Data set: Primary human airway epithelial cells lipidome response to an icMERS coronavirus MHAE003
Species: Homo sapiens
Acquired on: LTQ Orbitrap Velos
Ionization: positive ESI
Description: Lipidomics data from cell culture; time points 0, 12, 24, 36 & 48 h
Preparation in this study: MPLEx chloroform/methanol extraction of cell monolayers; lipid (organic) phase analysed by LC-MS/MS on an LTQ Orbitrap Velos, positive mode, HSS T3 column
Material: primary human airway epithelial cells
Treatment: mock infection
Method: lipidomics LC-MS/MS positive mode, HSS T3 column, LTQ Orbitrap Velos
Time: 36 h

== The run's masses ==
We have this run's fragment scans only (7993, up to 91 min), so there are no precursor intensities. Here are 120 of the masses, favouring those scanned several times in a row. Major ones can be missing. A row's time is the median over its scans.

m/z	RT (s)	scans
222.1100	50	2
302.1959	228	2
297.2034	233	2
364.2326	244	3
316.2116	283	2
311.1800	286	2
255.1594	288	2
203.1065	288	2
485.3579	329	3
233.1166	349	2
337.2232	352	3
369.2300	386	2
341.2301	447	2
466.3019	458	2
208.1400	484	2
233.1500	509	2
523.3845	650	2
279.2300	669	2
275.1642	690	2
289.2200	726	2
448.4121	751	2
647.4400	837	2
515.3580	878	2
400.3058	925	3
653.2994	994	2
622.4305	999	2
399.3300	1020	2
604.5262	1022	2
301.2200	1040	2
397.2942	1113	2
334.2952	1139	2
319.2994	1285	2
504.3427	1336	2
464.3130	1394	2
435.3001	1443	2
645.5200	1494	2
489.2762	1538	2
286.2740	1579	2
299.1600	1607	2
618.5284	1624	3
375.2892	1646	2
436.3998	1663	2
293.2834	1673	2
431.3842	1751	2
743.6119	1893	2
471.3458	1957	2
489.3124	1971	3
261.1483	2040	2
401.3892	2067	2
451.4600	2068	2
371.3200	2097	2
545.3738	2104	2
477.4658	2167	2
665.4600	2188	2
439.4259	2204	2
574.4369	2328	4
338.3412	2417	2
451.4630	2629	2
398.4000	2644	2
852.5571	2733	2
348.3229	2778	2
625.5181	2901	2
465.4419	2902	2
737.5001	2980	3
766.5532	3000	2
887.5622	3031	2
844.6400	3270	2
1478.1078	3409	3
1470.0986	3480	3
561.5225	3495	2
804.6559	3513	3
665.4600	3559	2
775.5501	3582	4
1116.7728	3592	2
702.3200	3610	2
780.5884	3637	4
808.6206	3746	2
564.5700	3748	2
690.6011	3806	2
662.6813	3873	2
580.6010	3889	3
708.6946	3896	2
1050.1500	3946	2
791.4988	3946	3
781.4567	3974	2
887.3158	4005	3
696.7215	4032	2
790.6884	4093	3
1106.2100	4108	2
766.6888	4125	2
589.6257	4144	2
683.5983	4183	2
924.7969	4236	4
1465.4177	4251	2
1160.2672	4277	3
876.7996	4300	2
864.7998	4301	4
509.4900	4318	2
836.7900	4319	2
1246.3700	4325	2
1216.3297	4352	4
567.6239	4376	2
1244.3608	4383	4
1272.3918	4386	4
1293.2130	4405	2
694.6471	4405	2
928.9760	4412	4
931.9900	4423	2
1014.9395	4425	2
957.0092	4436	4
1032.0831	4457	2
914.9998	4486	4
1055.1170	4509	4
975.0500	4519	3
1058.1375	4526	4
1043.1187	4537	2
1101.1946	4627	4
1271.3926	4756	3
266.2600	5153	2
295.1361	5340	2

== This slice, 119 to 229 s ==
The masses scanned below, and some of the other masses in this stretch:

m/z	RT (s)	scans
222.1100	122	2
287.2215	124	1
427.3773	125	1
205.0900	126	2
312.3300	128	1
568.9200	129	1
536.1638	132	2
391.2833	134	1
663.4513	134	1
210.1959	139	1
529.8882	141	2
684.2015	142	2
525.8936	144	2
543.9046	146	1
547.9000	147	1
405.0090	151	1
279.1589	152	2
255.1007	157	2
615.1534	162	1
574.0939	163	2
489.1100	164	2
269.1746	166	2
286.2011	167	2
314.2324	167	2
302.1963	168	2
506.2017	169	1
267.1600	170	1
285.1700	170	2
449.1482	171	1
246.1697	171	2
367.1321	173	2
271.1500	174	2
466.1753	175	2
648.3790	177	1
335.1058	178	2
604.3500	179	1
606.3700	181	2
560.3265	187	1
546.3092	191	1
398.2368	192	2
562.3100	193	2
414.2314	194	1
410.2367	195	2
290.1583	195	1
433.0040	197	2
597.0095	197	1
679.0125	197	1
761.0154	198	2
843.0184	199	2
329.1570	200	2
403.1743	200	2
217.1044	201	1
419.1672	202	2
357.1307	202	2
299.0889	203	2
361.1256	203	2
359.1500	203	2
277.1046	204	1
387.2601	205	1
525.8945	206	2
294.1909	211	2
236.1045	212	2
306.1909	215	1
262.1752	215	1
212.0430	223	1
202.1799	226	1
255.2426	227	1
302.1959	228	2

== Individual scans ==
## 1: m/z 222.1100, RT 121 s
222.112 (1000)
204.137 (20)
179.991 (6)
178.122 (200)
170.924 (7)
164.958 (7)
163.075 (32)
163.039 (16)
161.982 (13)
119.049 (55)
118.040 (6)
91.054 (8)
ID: C12H16NO3+; most likely C12H15NO3 as [M+H]+. No structure assigned.
Assigned peaks: 222.112 C12H16NO3+ precursor; 178.122 C11H16NO+; 163.075 C10H11O2+; 163.039 C9H7O3+; 119.049 C8H7O+; 91.054 C7H7+

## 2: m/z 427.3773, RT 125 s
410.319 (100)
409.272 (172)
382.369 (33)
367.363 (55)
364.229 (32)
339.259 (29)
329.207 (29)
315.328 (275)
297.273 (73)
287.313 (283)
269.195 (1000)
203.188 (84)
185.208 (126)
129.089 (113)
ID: Tentative composition C26H51O4+. This scan alone may not settle the call. Some main peaks are unassigned, so the spectrum may be mixed.

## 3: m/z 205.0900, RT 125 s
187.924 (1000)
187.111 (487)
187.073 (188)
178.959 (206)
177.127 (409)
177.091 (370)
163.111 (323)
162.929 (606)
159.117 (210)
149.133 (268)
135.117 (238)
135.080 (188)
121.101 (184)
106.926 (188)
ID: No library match. Formula: undetermined.

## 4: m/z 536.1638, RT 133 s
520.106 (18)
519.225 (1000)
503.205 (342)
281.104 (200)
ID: Reads as siloxane background ion. This scan alone may not settle the call.

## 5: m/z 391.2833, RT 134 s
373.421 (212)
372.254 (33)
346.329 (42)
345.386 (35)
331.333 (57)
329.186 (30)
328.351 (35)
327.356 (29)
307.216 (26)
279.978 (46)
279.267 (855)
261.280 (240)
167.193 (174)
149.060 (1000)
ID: Tentative composition C24H39O4+.
Assigned peaks: 279.267 C19H35O+; 149.060 C9H9O2+

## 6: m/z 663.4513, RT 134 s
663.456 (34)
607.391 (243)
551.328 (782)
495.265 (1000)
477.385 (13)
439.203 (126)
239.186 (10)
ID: [M+H]+ of C42H63O4P, probably Tris(2,4-di-tert-butylphenyl)phosphate, CC(C)(C)c1ccc(OP(=O)(Oc2ccc(C(C)(C)C)cc2C(C)(C)C)Oc2ccc(C(C)(C)C)cc2C(C)(C)C)c(C(C)(C)C)c1. Likely class: Organic phosphoric acids and derivatives.
Structure candidates for C42H63O4P [M+H]+, most likely first: Tris(2,4-di-tert-butylphenyl)phosphate, CC(C)(C)c1ccc(OP(=O)(Oc2ccc(C(C)(C)C)cc2C(C)(C)C)Oc2ccc(C(C)(C)C)cc2C(C)(C)C)c(C(C)(C)C)c1, p=80%; tris(3,5-ditert-butylphenyl) phosphate, CC(C)(C)c1cc(OP(=O)(Oc2cc(C(C)(C)C)cc(C(C)(C)C)c2)Oc2cc(C(C)(C)C)cc(C(C)(C)C)c2)cc(C(C)(C)C)c1, p=4%; something else, p=16%
Assigned peaks: 663.456 C42H64O4P+ precursor; 607.391 C38H56O4P+; 551.328 C34H48O4P+; 495.265 C30H40O4P+; 439.203 C26H32O4P+

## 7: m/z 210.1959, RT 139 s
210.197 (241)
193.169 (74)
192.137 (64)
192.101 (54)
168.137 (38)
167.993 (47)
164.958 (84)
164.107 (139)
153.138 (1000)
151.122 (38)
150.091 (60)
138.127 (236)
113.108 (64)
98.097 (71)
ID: C12H24N3+; most likely C12H23N3 as [M+H]+. No structure assigned. This scan alone may not settle the call.
Assigned peaks: 210.197 C12H24N3+ precursor; 193.169 C12H21N2+; 153.138 C9H17N2+; 138.127 C9H16N+; 113.108 C6H13N2+; 98.097 C6H12N+

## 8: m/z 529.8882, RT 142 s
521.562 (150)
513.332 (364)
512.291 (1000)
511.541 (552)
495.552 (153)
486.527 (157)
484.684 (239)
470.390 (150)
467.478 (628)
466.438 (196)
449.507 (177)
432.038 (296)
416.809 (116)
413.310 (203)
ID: Reads as inorganic or metal-containing ion. This scan alone may not settle the call.

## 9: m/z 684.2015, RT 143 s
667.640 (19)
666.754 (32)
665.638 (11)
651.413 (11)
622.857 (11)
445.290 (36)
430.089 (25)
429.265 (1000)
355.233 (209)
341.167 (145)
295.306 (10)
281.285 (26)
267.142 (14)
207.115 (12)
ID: Reads as siloxane background ion. This scan alone may not settle the call.

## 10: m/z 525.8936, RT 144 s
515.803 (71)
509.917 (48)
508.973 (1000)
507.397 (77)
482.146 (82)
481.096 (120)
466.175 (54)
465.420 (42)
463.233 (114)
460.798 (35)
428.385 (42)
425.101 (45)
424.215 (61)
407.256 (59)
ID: Reads as inorganic or metal-containing ion. This scan alone may not settle the call.

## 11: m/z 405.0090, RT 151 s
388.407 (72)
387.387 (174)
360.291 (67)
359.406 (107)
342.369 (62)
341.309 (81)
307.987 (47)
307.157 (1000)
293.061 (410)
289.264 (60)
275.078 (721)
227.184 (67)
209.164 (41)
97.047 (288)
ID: Tentative composition C9H15N2O12P2+. This scan alone may not settle the call. Some main peaks are unassigned, so the spectrum may be mixed.

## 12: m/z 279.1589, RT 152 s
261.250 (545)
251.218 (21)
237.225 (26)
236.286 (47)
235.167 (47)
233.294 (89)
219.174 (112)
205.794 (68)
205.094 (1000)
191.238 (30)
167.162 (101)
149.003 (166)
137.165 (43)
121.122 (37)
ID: Composition C16H23O4+; not identified further. This scan alone may not settle the call. Some main peaks are unassigned, so the spectrum may be mixed.

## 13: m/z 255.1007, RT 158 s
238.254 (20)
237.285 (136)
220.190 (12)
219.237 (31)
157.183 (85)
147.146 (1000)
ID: Tentative composition C8H19N2O5S+. This scan alone may not settle the call. Some main peaks are unassigned, so the spectrum may be mixed.

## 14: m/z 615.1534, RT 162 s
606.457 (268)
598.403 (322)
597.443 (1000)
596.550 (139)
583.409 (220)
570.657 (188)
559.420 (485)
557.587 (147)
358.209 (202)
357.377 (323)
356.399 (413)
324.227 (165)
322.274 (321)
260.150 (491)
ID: Tentative composition C20H32N4O16P+. This scan alone may not settle the call. Some main peaks are unassigned, so the spectrum may be mixed.

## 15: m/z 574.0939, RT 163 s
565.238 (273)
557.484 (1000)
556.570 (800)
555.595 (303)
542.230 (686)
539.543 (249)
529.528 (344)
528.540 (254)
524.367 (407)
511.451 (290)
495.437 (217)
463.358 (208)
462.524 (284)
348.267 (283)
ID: Composition C16H26N5O14P2+; not identified further. This scan alone may not settle the call. Some main peaks are unassigned, so the spectrum may be mixed.

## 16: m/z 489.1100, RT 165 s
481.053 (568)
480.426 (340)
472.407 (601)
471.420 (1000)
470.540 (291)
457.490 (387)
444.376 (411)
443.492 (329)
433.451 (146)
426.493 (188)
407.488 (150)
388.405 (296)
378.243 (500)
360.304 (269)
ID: Composition C14H27N4O11P2+; not identified further. This scan alone may not settle the call. Some main peaks are unassigned, so the spectrum may be mixed.

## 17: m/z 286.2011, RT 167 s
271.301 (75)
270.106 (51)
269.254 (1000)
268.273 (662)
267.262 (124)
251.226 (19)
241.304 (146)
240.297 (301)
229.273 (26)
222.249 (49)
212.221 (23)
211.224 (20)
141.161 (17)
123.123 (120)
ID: Composition C15H28NO4+; not identified further. This scan alone may not settle the call. Some main peaks are unassigned, so the spectrum may be mixed.

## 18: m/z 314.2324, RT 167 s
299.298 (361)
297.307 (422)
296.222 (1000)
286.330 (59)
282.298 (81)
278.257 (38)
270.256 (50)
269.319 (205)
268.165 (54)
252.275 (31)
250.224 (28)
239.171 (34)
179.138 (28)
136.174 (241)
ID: Tentative composition C17H32NO4+.

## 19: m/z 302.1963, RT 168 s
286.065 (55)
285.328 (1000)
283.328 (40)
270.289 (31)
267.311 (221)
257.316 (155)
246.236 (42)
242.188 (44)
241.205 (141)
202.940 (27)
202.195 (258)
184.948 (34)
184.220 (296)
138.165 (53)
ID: Composition C15H28NO5+; not identified further. This scan alone may not settle the call. Some main peaks are unassigned, so the spectrum may be mixed.

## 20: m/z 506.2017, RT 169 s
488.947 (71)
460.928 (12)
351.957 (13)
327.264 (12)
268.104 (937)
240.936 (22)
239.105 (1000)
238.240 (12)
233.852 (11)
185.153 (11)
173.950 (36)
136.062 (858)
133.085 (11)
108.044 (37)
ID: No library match. Ranked ion formulas (unconfirmed): C25H32NO10+, score 0.39.

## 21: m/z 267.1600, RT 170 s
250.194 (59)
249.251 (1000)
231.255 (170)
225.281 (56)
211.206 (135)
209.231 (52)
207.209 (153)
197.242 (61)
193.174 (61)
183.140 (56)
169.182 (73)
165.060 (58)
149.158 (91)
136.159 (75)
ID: Tentative composition C15H23O4+. This scan alone may not settle the call. Some main peaks are unassigned, so the spectrum may be mixed.

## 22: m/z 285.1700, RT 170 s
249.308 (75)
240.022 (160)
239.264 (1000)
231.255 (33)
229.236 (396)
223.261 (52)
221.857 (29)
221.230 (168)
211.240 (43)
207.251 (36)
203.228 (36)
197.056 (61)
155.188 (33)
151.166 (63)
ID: Composition C15H25O5+; not identified further. This scan alone may not settle the call. Some main peaks are unassigned, so the spectrum may be mixed.

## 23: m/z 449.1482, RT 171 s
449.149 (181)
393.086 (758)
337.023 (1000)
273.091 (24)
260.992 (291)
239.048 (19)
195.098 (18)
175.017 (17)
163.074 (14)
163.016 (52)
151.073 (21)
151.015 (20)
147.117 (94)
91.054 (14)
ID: C19H31O8P2+; most likely C19H30O8P2 as [M+H]+. No structure assigned.
Structure candidates for C19H30O8P2 [M+H]+, most likely first: CC(C)(C)c1ccc(OP2(=O)OCC3(COP(=O)(O)OC3)CO2)c(C(C)(C)C)c1, p=51%; something else, p=49%
Assigned peaks: 449.149 C19H31O8P2+ precursor; 393.086 C15H23O8P2+; 337.023 C11H15O8P2+; 260.992 C5H11O8P2+; 163.016 C5H8O4P+; 147.117 C11H15+

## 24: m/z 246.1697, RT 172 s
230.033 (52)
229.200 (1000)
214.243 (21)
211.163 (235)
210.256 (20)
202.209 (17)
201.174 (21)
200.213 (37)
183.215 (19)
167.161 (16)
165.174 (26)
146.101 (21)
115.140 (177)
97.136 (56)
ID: Tentative composition C12H24NO4+. This scan alone may not settle the call. Some main peaks are unassigned, so the spectrum may be mixed.

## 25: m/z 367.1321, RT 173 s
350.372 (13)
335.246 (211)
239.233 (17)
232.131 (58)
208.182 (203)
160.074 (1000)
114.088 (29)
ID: [M+H]+ of C17H22N2O5S; best candidate, uncertain: COC(=O)C(NC(=O)Cc1ccccc1)C1NC(C(=O)O)C(C)(C)S1. This scan alone may not settle the call.
Structure candidates for C17H22N2O5S [M+H]+, most likely first: COC(=O)C(NC(=O)Cc1ccccc1)C1NC(C(=O)O)C(C)(C)S1, p=67%; something else, p=33%

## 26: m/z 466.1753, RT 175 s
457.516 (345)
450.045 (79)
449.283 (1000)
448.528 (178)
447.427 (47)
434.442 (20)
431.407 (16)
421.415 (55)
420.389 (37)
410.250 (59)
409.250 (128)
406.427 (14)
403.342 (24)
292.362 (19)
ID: Appears at about the same time as scan 23, and together they fit one molecule, C19H30O8P2, as [M+H]+ there and [M+NH4]+ here. The ion is then C19H34NO8P2+.

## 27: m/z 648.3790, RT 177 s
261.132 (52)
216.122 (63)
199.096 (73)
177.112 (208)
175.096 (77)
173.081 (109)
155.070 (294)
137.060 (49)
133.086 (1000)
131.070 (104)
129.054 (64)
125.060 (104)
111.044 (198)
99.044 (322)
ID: C28H58NO15+; most likely C28H54O15 as [M+NH4]+. No structure assigned.
Assigned peaks: 261.132 C12H21O6+; 216.122 C10H18NO4+; 199.096 C10H15O4+; 177.112 C8H17O4+; 175.096 C8H15O4+; 173.081 C8H13O4+; 155.070 C8H11O3+; 137.060 C8H9O2+; 133.086 C6H13O3+; 131.070 C6H11O3+; 129.054 C6H9O3+; 125.060 C7H9O2+; 111.044 C6H7O2+; 99.044 C5H7O2+

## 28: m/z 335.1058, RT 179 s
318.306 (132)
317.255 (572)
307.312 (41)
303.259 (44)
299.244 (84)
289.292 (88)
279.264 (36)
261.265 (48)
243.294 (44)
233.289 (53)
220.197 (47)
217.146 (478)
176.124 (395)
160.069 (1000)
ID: Composition C16H19N2O4S+; not identified further. This scan alone may not settle the call. Some main peaks are unassigned, so the spectrum may be mixed.

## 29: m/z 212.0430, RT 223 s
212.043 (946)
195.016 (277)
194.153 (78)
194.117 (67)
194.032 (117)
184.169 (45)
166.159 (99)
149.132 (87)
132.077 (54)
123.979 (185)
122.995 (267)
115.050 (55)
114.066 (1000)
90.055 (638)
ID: C4H10N3O5P, [M+H]+: Phosphocreatine or an isomer (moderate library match). CN(CC(=O)O)C(=N)NP(=O)(O)O. Belongs to Organic acids and derivatives > Carboxylic acids and derivatives.
Assigned peaks: 212.043 C4H11N3O5P+ precursor; 195.016 C4H8N2O5P+; 194.032 C4H9N3O4P+; 132.077 C4H10N3O2+; 123.979 CH3NO4P+; 115.050 C4H7N2O2+; 114.066 C4H8N3O+; 90.055 C3H8NO2+

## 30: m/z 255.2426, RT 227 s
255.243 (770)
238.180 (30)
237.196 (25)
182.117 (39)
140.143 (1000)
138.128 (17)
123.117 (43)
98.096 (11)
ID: Composition C15H31N2O+; not identified further.
Assigned peaks: 255.243 C15H31N2O+ precursor; 140.143 C9H18N+; 123.117 C9H15+

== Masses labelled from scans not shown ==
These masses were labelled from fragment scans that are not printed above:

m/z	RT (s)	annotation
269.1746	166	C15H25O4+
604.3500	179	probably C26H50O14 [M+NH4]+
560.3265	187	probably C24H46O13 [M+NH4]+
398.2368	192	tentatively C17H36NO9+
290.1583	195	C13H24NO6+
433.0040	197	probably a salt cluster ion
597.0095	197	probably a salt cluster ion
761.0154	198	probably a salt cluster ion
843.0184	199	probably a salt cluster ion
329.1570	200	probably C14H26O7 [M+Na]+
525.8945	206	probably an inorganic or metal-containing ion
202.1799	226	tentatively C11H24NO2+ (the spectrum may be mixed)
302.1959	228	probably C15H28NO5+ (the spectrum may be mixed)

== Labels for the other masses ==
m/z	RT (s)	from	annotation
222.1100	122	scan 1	probably C12H15NO3 [M+H]+
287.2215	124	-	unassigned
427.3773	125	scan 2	tentatively C26H51O4+ (the spectrum may be mixed)
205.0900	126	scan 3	unassigned
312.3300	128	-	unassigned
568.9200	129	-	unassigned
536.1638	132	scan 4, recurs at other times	probably a siloxane background ion (perhaps background, or a peak's tail)
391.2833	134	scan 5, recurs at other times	tentatively C24H39O4+ (perhaps background, or a peak's tail)
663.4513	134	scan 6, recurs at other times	likely Tris(2,4-di-tert-butylphenyl)phosphate, C42H63O4P [M+H]+, usually a lab contaminant (perhaps background, or a peak's tail)
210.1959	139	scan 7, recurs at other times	probably C12H23N3 [M+H]+ (perhaps background, or a peak's tail)
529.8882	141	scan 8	probably an inorganic or metal-containing ion
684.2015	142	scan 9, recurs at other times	probably a siloxane background ion (perhaps background, or a peak's tail)
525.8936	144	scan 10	probably an inorganic or metal-containing ion
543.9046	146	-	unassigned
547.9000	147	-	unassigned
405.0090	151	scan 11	tentatively C9H15N2O12P2+ (the spectrum may be mixed)
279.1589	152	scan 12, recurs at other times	probably C16H23O4+ (the spectrum may be mixed) (perhaps background, or a peak's tail)
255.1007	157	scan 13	tentatively C8H19N2O5S+ (the spectrum may be mixed)
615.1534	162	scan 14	tentatively C20H32N4O16P+ (the spectrum may be mixed)
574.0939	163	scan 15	probably C16H26N5O14P2+ (the spectrum may be mixed)
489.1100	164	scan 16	probably C14H27N4O11P2+ (the spectrum may be mixed)
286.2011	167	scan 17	probably C15H28NO4+ (the spectrum may be mixed)
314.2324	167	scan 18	tentatively C17H32NO4+
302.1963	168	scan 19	probably C15H28NO5+ (the spectrum may be mixed)
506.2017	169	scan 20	unassigned
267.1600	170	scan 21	tentatively C15H23O4+ (the spectrum may be mixed)
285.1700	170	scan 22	probably C15H25O5+ (the spectrum may be mixed)
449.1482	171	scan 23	probably C19H30O8P2 [M+H]+
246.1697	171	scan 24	tentatively C12H24NO4+ (the spectrum may be mixed)
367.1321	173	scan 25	tentatively COC(=O)C(NC(=O)Cc1ccccc1)C1NC(C(=O)O)C(C)(C)S1, C17H22N2O5S [M+H]+
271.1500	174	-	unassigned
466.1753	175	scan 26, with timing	probably [M+NH4]+ of the molecule that gives 449.1482 (C19H30O8P2)
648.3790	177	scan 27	probably C28H54O15 [M+NH4]+
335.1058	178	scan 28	probably C16H19N2O4S+ (the spectrum may be mixed)
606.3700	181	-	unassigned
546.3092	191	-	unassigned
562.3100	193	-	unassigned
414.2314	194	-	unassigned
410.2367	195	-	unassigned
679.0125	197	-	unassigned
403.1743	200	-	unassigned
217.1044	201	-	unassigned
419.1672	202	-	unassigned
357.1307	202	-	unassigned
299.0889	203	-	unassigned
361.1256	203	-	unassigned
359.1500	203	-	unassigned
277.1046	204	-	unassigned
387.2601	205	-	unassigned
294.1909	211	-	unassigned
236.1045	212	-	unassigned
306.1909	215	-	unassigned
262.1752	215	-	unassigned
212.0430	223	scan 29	tentatively Phosphocreatine or an isomer, C4H10N3O5P [M+H]+
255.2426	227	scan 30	C15H31N2O+

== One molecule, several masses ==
- At 171 s, 2 masses probably come from one molecule, C19H30O8P2: 449.1482 [M+H]+ and 466.1753 [M+NH4]+.